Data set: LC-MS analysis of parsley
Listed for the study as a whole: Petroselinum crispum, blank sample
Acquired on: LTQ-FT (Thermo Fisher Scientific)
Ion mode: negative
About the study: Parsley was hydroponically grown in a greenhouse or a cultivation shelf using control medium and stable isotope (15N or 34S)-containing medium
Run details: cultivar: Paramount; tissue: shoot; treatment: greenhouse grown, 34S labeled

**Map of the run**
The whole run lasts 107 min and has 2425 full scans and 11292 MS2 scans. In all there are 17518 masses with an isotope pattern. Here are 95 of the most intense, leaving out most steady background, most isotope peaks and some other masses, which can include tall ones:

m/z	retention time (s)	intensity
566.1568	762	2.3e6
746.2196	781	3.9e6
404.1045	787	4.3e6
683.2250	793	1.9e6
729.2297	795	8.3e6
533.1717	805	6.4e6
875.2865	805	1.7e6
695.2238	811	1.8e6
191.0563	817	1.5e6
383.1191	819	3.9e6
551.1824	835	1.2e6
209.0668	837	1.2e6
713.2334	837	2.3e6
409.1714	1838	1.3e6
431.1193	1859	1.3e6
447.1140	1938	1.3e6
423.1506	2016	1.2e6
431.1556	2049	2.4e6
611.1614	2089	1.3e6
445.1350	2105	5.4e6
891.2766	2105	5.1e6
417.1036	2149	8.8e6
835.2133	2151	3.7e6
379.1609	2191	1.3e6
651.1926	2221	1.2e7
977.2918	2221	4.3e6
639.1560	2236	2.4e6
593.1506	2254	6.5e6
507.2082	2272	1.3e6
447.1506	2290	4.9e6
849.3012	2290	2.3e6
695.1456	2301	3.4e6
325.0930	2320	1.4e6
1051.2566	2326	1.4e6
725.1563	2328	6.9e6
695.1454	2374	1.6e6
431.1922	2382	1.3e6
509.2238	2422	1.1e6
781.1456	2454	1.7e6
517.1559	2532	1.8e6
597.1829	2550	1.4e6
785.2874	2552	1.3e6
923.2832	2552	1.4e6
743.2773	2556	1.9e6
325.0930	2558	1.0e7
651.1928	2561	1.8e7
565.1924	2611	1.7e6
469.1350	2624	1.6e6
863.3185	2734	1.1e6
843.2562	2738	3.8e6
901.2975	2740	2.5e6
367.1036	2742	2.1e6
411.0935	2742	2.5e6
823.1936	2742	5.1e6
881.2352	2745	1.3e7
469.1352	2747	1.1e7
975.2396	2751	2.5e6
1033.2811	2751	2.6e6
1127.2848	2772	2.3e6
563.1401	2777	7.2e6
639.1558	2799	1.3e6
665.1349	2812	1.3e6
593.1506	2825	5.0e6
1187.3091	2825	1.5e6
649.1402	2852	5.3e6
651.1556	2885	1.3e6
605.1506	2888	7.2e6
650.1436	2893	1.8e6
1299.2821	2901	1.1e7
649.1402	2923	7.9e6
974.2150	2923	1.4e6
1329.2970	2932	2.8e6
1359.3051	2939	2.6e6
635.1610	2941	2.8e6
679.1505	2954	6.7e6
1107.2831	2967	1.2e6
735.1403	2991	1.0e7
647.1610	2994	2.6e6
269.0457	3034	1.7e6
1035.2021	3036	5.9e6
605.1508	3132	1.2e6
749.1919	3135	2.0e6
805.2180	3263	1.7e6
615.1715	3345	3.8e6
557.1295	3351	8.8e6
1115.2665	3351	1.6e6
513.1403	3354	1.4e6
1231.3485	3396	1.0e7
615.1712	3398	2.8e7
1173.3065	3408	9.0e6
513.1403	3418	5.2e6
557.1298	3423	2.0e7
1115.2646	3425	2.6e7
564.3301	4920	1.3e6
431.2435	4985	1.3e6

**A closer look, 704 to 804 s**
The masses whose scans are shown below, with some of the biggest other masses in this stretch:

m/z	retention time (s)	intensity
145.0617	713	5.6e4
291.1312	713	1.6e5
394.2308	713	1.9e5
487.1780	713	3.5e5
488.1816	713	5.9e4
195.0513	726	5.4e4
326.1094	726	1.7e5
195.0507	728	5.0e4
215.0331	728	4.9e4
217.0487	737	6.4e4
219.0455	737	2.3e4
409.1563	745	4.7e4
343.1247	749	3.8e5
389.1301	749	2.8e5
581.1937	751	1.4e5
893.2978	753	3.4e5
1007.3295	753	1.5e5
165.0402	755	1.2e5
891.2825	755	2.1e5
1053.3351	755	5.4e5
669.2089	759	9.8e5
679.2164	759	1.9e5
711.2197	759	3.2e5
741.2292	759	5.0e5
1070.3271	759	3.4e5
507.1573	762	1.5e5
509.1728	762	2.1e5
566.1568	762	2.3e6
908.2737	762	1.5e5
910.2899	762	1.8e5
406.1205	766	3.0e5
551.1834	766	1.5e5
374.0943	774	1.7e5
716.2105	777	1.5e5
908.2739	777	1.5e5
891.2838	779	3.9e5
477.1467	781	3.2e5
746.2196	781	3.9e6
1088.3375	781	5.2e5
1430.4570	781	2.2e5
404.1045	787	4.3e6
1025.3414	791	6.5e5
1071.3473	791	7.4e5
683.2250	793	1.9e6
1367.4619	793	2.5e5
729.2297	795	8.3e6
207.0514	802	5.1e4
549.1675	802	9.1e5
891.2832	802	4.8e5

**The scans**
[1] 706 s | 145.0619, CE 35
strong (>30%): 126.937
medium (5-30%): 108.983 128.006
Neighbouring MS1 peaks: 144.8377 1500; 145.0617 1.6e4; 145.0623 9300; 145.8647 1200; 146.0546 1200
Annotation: Ion formula probably C5H9N2O3-. Much of the strong signal is not assigned to this ion.

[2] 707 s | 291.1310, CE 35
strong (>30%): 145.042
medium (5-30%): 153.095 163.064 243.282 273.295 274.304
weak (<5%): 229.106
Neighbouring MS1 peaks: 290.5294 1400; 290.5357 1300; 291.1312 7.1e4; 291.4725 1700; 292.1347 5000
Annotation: Ion formula probably C10H19N4O6-. This scan alone may not settle the call. Confidence 0.69.
Fragment ions:
145.042 C8H5N2O-

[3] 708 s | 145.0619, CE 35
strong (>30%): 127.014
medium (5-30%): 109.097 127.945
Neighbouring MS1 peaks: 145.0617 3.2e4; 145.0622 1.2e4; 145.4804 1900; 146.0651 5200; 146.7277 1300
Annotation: Ion formula probably C5H9N2O3-. Much of the strong signal is not assigned to this ion.

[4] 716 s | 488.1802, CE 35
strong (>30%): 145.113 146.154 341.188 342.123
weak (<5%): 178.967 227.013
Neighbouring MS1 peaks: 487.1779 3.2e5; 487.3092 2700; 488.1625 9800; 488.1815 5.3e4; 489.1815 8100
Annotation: Neutral losses: C6H10O4 to 342.123.

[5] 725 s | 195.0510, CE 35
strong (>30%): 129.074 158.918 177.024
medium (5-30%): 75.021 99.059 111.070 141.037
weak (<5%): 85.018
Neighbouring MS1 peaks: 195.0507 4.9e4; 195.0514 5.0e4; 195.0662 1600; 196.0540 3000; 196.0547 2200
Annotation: Ion formula probably C6H11O7-. Much of the strong signal is not assigned to this ion. The spectrum may be mixed.

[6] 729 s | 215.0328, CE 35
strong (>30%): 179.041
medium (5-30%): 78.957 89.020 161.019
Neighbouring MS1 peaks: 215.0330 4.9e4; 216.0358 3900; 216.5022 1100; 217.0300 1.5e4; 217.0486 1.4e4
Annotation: Ion formula probably C5H12O7P-. This scan alone may not settle the call. Much of the strong signal is not assigned to this ion.

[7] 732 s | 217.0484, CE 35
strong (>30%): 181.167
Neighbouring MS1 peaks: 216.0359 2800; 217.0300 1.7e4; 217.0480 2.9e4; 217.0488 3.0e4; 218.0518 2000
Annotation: Ion formula probably C6H14ClO6-. This scan alone may not settle the call. Much of the strong signal is not assigned to this ion. The spectrum may be mixed.

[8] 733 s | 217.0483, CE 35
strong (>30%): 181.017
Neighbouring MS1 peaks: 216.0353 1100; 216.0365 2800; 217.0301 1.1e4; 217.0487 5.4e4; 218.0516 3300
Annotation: Ion formula probably C6H14ClO6-. This scan alone may not settle the call. Much of the strong signal is not assigned to this ion.

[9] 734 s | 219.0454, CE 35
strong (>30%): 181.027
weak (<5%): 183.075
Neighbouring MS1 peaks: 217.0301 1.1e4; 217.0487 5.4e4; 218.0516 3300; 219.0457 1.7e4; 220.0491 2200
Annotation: Ion formula probably C6H14ClO6-. The selected precursor is its M+2 isotope peak. Confidence 0.57.

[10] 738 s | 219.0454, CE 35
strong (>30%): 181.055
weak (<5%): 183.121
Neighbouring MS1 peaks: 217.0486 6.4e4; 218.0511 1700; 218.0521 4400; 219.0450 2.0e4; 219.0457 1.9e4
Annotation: Ion formula probably C6H14ClO6-. The selected precursor is its M+2 isotope peak. The spectrum may be mixed.

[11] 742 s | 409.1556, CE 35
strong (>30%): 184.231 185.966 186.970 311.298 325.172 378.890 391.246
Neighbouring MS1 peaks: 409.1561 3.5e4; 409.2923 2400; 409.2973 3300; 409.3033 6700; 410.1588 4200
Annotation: Ion formula probably C17H30ClN2O5S-. Much of the strong signal is not assigned to this ion.

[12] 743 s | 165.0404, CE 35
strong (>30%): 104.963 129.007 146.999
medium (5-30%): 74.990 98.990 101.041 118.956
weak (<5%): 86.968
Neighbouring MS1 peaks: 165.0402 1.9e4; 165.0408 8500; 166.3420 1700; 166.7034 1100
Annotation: Ion formula probably C5H9O6-. This scan alone may not settle the call. Much of the strong signal is not assigned to this ion.

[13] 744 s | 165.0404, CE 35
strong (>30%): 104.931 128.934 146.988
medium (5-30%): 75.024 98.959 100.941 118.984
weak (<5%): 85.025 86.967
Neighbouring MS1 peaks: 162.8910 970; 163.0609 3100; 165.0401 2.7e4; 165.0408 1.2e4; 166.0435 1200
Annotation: Ion formula probably C5H9O6-. Much of the strong signal is not assigned to this ion.

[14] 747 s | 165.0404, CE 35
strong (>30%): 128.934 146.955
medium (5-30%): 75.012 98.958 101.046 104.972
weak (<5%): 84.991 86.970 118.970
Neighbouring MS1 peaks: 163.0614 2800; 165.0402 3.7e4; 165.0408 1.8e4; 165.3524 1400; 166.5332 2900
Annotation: Ion formula probably C5H9O6-. Much of the strong signal is not assigned to this ion.

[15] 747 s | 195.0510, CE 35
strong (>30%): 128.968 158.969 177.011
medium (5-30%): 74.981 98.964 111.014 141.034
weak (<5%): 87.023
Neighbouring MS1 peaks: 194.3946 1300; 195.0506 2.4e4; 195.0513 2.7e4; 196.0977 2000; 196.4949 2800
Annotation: Composition C6H11O7-; not identified further. This scan alone may not settle the call. Much of the strong signal is not assigned to this ion. The spectrum may be mixed.

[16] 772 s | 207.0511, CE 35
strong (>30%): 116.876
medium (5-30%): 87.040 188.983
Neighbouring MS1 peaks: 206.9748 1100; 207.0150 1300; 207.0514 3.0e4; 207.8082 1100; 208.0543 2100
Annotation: Ion formula probably C7H11O7-. Much of the strong signal is not assigned to this ion.

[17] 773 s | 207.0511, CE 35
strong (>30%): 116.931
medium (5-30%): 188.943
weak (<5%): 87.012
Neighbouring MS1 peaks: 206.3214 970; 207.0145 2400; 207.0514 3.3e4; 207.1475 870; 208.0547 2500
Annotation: Ion formula probably C7H11O7-. Much of the strong signal is not assigned to this ion.

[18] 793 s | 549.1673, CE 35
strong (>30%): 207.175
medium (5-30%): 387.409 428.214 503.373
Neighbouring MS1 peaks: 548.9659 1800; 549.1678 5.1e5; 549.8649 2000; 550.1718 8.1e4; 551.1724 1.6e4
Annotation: Ion formula probably C19H33O18-. Confidence 0.86.
Fragment ions:
207.175 C14H23O-

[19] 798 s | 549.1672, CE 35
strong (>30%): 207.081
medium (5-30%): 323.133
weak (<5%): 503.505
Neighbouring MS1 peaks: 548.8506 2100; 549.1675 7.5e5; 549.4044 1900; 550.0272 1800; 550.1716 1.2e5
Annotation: Ion formula probably C19H33O18-. This scan alone may not settle the call.

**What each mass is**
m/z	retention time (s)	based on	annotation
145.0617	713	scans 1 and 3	tentatively C5H9N2O3- (the spectrum may be mixed)
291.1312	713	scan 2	tentatively C10H19N4O6-
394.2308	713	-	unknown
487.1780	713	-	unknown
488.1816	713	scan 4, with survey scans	probably an isotope peak of 487.1780
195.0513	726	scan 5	tentatively C6H11O7- (the spectrum may be mixed)
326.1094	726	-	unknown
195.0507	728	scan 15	probably C6H11O7- (the spectrum may be mixed)
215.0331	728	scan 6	tentatively C5H12O7P- (the spectrum may be mixed)
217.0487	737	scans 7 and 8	tentatively C6H14ClO6- (the spectrum may be mixed)
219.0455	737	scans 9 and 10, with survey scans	probably an isotope peak of 217.0479
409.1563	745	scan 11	tentatively C17H30ClN2O5S- (the spectrum may be mixed)
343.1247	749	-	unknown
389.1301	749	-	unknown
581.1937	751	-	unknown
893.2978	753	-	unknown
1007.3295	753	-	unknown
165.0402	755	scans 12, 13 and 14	tentatively C5H9O6- (the spectrum may be mixed)
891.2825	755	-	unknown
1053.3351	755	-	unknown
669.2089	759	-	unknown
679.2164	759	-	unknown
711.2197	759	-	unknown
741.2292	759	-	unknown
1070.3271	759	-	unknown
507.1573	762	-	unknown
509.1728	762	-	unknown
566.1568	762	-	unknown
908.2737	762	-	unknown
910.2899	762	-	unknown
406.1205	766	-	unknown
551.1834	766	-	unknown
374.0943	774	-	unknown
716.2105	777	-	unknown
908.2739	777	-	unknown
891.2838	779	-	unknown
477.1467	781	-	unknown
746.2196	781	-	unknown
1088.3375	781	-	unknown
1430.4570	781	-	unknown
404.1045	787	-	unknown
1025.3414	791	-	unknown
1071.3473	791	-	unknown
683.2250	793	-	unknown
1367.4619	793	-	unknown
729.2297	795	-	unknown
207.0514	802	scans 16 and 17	tentatively C7H11O7- (the spectrum may be mixed)
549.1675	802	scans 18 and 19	tentatively C19H33O18-
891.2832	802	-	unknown